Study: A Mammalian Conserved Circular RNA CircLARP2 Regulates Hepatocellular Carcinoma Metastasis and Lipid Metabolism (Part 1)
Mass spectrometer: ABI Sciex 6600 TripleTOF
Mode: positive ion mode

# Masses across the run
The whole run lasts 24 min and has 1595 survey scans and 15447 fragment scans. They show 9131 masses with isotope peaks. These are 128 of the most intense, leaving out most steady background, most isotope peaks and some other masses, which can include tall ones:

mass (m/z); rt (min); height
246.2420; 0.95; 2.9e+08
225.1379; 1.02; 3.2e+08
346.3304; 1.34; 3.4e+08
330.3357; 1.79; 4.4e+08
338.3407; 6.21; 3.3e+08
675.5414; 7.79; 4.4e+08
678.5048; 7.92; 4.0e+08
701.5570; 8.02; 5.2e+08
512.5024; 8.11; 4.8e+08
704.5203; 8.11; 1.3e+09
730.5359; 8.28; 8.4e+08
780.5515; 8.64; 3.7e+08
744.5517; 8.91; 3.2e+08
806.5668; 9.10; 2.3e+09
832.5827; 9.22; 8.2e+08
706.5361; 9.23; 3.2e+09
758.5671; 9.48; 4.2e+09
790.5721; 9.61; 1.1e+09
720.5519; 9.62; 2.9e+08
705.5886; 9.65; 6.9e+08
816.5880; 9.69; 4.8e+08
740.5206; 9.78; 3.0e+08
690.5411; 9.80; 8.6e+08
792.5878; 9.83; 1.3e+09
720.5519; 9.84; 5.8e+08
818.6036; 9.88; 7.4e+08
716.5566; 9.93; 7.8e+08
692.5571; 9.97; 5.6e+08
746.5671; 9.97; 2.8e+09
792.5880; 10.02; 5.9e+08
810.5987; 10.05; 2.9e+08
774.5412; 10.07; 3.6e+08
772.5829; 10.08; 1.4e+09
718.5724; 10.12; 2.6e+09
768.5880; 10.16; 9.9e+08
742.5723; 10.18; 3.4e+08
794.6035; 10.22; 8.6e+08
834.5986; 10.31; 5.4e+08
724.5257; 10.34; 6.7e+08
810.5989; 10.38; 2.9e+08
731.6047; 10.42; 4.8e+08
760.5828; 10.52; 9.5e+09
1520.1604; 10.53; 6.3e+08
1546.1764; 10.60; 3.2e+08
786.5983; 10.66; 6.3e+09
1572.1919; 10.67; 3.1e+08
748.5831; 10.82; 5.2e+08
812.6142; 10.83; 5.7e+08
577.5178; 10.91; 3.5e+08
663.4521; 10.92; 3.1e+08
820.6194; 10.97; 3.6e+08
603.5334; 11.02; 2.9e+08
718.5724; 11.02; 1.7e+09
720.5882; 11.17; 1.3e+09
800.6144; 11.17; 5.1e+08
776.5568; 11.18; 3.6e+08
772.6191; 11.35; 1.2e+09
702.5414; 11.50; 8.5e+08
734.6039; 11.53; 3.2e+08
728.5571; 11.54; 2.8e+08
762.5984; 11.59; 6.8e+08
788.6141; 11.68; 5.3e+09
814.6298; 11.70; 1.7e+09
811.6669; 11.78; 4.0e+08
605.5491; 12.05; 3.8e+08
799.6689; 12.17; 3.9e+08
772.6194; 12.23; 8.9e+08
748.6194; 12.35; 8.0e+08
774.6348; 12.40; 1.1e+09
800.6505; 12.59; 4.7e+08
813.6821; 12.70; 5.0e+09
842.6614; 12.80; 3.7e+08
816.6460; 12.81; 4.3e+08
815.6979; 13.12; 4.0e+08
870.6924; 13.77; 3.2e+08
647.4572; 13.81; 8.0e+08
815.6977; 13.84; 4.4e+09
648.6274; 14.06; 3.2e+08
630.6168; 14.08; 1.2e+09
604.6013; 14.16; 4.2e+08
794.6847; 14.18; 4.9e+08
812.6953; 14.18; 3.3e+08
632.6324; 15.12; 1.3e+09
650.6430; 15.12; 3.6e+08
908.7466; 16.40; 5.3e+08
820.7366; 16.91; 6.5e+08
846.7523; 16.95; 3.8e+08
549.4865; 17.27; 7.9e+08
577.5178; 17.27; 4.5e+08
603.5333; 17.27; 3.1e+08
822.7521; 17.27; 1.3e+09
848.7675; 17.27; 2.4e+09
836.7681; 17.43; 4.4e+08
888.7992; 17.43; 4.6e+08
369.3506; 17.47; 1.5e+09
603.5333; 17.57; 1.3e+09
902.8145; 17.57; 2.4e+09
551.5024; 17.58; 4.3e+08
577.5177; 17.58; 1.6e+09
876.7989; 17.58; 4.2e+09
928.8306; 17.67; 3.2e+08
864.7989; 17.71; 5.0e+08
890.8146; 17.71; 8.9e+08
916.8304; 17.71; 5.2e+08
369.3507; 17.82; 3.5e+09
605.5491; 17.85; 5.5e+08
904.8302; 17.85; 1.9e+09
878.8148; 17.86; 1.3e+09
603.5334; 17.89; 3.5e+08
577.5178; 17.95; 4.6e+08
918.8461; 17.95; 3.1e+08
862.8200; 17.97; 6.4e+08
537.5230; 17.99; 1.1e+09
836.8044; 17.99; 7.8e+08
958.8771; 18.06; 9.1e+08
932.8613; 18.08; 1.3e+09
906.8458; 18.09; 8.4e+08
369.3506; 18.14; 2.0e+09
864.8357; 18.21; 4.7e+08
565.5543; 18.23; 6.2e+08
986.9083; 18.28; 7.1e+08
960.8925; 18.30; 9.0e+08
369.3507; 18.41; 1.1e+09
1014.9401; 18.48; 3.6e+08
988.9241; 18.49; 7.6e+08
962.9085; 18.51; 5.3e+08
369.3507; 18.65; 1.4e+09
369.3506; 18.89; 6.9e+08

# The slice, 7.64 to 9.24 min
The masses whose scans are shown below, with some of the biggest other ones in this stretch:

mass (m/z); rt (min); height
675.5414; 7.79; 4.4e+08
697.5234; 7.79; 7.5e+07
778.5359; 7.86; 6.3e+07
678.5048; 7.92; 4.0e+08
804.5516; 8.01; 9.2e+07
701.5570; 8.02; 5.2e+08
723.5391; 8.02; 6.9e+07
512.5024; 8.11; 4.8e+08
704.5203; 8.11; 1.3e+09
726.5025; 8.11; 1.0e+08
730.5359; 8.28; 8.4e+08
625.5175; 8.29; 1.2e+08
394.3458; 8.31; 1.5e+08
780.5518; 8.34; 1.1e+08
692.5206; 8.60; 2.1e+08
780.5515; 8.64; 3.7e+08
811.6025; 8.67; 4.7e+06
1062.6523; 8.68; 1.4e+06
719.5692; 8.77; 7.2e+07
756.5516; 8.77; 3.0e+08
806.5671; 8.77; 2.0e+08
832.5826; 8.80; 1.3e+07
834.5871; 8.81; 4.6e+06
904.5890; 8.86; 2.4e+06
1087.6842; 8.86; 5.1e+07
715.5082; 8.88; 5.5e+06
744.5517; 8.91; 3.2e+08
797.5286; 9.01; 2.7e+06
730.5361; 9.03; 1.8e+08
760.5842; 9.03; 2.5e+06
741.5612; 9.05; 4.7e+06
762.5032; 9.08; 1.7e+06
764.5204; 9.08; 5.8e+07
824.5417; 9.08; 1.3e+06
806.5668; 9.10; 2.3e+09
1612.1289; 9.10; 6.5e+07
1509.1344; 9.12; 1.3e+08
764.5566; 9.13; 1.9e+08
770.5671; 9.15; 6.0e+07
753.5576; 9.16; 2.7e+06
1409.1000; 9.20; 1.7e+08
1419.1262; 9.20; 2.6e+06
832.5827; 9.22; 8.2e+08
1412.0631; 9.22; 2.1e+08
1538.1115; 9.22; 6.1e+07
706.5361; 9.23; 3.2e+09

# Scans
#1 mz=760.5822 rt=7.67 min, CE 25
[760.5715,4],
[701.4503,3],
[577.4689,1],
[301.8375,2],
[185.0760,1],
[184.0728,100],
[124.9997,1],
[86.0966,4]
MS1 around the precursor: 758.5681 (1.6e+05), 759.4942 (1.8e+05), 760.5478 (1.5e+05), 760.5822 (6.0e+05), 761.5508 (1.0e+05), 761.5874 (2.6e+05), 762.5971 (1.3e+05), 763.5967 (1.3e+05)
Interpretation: Lipid: PC 34:1 (C42H82NO8P, [M+H]+).
Peaks:
  184.0728 C5H15NO4P+

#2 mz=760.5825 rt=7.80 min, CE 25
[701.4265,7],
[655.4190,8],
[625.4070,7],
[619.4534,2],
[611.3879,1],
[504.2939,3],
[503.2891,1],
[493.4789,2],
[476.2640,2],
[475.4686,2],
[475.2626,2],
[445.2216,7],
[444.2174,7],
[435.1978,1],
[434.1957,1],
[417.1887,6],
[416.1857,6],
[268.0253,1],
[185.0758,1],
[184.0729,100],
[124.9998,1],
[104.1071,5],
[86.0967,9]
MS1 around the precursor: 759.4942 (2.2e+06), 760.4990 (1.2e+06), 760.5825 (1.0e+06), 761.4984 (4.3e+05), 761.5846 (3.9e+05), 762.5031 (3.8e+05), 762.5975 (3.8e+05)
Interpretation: Likely formula C42H82NO8P ([M+H]+, ion C42H83NO8P+). Confidence 0.93. Class: Glycerophospholipids.
Peaks:
  86.0967 C5H12N+
  104.1071 C5H14NO+
  184.0729 C5H15NO4P+

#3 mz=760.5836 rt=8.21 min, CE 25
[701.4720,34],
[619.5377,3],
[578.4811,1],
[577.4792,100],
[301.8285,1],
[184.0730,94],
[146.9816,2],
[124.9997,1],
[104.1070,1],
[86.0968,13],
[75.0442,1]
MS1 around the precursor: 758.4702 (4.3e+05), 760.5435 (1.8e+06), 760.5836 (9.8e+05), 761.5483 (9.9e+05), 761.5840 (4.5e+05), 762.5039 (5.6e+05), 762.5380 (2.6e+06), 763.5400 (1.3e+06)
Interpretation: Ion formula C42H83NO8P+; adduct and structure open. The spectrum may be mixed.

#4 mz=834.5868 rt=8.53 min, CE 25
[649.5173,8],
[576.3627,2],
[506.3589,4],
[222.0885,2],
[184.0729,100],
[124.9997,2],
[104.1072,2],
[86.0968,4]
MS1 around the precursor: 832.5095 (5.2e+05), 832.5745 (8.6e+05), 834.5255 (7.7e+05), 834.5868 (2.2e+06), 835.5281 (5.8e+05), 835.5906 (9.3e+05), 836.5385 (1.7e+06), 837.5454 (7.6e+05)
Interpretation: A weak lead: PC 36:2;O3, C44H84NO11P, [M+H]+. Confidence 0.51.
Peaks:
  86.0968 C5H12N+
  184.0729 C5H15NO4P+

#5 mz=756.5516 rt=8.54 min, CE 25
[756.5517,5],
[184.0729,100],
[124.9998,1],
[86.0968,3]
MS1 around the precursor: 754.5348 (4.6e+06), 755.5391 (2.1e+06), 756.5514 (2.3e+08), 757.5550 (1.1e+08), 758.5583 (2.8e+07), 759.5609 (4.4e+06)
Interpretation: Likely formula C42H78NO8P ([M+H]+, ion C42H79NO8P+). Confidence 0.93. Class: Glycerophospholipids.
Peaks:
  184.0729 C5H15NO4P+
  756.5517 C42H79NO8P+ precursor

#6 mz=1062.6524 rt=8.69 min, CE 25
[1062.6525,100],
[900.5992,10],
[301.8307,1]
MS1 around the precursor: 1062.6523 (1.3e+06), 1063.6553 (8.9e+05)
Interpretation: Likely formula C52H97NO19 ([M+Na]+, ion C52H97NNaO19+). This ion alone may not settle the call. Confidence 0.82.

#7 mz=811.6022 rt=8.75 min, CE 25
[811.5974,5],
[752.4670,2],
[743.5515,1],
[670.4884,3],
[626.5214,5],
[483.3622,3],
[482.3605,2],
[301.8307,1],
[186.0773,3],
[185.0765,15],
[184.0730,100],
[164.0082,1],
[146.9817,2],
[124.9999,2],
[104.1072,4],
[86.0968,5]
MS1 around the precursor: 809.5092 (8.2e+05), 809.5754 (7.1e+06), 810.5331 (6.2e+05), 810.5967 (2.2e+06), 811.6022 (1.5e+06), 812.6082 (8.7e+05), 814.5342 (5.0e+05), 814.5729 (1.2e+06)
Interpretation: [M+H]+ of PC 38:4, C46H84NO8P. The selected precursor is its M+1 isotope peak. Confidence 0.93.

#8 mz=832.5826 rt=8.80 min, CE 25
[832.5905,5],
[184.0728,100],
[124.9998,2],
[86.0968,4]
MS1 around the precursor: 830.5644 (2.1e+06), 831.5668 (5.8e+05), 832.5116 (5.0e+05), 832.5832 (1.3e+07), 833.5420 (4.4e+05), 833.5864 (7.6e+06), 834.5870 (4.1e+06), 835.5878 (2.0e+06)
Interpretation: Tentative composition C46H84NNaO8P+. Confidence 0.88. Class: Glycerophospholipids. This ion alone may not settle the call.

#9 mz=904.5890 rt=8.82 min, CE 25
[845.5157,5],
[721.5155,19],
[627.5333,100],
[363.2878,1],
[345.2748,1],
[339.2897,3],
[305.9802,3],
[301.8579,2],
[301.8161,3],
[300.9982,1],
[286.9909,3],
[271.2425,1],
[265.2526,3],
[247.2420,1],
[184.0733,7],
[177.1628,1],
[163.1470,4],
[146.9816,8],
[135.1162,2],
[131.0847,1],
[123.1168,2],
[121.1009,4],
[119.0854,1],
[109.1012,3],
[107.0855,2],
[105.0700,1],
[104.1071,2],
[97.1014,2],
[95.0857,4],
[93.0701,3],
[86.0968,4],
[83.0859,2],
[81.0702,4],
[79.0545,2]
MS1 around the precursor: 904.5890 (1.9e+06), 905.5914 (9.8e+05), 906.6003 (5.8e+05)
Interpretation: Likely formula C47H83O13P ([M+NH4]+, ion C47H87NO13P+). Confidence 0.93. Class: Glycerophospholipids.
Peaks:
  81.0702 C6H9+
  95.0857 C7H11+
  184.0733 C5H15NO4P+
  627.5333 C41H71O4+
  721.5155 C42H74O7P+
  845.5157 C44H78O13P+ (C3H9N lost)

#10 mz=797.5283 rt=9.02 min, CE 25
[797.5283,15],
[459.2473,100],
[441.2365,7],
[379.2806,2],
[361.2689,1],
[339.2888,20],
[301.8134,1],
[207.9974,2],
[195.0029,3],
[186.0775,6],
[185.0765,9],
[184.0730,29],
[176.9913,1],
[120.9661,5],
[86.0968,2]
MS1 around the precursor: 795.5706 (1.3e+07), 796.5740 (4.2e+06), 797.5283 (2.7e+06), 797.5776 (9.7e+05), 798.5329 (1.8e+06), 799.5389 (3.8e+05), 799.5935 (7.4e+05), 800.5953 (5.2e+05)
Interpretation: Likely formula C42H79O10P ([M+Na]+, ion C42H79NaO10P+). Confidence 0.79. Class: Glycerophospholipids.
Peaks:
  339.2888 C21H39O3+
  441.2365 C21H39NaO6P+
  459.2473 C21H41NaO7P+
  797.5283 C42H79NaO10P+ precursor

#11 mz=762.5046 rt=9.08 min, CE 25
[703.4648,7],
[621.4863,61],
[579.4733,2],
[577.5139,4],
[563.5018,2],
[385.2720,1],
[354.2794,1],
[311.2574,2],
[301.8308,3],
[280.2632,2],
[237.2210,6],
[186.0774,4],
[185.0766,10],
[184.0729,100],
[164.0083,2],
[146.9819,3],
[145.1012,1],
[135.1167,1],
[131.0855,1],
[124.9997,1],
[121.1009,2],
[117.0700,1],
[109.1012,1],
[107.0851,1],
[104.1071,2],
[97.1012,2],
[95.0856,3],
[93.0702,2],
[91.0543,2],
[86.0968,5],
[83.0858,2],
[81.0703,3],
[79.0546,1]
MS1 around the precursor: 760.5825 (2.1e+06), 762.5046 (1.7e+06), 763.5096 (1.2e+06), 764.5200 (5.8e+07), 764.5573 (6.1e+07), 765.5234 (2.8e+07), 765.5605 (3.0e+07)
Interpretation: Tentative composition C41H74NNaO8P+. Confidence 0.78.
Peaks:
  86.0968 C5H12N+
  237.2210 C16H29O+

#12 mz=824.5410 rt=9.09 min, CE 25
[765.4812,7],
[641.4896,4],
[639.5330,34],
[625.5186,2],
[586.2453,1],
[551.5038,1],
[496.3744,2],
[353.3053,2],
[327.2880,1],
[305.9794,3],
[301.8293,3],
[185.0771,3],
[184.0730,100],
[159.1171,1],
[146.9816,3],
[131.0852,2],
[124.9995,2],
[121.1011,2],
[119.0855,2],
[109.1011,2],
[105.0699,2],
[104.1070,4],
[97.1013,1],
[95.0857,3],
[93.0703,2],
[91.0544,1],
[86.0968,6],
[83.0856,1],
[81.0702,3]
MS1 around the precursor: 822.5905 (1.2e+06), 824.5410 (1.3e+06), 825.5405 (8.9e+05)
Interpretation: Likely formula C45H78NO10P ([M+H]+, ion C45H79NO10P+). Confidence 0.94. Class: Glycerophospholipids.
Peaks:
  86.0968 C5H12N+
  184.0730 C5H15NO4P+

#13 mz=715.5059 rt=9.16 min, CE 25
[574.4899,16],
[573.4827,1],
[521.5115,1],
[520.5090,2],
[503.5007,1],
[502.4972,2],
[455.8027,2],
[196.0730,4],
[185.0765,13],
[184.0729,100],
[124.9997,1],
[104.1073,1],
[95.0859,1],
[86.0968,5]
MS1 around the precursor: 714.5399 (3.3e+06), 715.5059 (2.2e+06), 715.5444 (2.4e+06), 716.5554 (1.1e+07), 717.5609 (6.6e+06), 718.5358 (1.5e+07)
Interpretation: Tentative composition C39H73NO8P+. The selected precursor is its M+1 isotope peak. Confidence 0.72. The spectrum may be mixed.

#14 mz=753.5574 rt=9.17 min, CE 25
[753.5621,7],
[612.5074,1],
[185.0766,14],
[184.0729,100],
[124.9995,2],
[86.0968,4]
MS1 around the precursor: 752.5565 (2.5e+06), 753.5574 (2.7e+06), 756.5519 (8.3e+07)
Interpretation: Tentative composition C43H79NO7P+.

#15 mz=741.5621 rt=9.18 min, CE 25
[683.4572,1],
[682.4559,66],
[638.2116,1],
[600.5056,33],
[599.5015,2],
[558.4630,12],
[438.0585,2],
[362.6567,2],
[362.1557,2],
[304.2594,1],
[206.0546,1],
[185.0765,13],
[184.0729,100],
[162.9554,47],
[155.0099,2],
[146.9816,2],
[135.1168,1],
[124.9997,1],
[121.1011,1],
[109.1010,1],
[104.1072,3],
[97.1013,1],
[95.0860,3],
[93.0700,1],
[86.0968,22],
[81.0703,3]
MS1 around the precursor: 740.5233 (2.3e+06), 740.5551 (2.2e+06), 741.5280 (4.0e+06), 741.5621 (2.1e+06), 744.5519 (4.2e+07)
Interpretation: Tentative composition C42H79NO7P+. The selected precursor is its M+1 isotope peak. The spectrum may be mixed.

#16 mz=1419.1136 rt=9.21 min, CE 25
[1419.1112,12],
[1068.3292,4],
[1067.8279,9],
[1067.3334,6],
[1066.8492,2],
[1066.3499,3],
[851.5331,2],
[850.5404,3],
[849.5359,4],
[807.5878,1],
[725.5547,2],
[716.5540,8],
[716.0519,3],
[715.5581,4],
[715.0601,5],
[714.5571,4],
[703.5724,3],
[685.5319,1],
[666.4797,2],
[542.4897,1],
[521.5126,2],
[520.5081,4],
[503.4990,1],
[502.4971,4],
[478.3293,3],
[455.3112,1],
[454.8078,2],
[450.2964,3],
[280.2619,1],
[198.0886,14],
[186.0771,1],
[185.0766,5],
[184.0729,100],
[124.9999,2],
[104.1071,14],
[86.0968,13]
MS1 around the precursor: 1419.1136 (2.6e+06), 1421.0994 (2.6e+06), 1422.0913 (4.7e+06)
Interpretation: Fragments with one fitting formula: 104.1071 C5H14NO+, 86.0968 C5H12N+.

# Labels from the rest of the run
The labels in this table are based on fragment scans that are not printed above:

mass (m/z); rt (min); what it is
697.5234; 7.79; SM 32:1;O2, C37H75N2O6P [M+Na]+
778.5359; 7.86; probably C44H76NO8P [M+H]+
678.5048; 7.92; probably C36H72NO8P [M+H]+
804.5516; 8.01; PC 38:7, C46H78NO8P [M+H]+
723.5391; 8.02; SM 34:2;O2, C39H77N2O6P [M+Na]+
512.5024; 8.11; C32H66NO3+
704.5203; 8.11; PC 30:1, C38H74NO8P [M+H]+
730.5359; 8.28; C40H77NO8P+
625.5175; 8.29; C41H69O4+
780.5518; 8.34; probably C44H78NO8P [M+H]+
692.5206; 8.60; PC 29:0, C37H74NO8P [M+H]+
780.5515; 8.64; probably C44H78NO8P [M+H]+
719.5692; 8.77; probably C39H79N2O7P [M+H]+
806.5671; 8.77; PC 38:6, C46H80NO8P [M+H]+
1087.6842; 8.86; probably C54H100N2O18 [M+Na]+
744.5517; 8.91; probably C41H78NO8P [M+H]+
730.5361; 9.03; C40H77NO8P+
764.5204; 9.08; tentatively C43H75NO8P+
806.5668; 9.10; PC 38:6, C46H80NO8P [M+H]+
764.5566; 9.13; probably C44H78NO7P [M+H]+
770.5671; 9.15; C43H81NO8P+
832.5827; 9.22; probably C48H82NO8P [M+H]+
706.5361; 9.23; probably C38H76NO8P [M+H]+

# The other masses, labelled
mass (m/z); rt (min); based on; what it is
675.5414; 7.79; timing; probably [M+H]+ of the molecule that gives 697.5234 (SM 32:1;O2)
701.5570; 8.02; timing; probably [M+H]+ of the molecule that gives 723.5391 (SM 34:2;O2)
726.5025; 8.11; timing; probably [M+Na]+ of the molecule that gives 704.5203 (PC 30:1)
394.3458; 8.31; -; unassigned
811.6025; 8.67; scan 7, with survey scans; probably an isotope peak of 810.5998
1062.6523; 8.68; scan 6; probably C52H97NO19 [M+Na]+
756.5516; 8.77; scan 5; probably C42H78NO8P [M+H]+
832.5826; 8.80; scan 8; tentatively C46H84NNaO8P+
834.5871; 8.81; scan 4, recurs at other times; tentatively PC 36:2;O3, C44H84NO11P [M+H]+ (perhaps background, or a peak's tail)
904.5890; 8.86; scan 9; probably C47H83O13P [M+NH4]+
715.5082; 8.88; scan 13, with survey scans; probably an isotope peak of 714.5049
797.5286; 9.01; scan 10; probably C42H79O10P [M+Na]+
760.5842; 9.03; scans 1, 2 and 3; PC 34:1, C42H82NO8P [M+H]+
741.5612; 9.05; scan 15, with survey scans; probably an isotope peak of 740.5572
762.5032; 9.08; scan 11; tentatively C41H74NNaO8P+
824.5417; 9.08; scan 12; probably C45H78NO10P [M+H]+
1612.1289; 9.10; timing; probably [2M+H]+ of the molecule that gives 806.5668 (PC 38:6)
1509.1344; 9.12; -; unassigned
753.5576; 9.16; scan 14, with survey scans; probably an isotope peak of 750.5630
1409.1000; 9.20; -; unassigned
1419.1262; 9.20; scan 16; unassigned
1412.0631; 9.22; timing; probably [2M+H]+ of the molecule that gives 706.5361 (C38H76NO8P)
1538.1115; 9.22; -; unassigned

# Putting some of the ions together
- At 7.79 min, 2 masses probably come from one molecule, SM 32:1;O2 (C37H75N2O6P): 697.5234 [M+Na]+ and 675.5414 [M+H]+.
- At 8.02 min, 2 masses probably come from one molecule, SM 34:2;O2 (C39H77N2O6P): 723.5391 [M+Na]+ and 701.5570 [M+H]+.
- At 8.11 min, 2 masses probably come from one molecule, PC 30:1 (C38H74NO8P): 704.5203 [M+H]+ and 726.5025 [M+Na]+.
- At 9.10 min, 2 masses probably come from one molecule, PC 38:6 (C46H80NO8P): 806.5668 [M+H]+ and 1612.1289 [2M+H]+.
- At 9.23 min, 2 masses probably come from one molecule, C38H76NO8P: 706.5361 [M+H]+ and 1412.0631 [2M+H]+.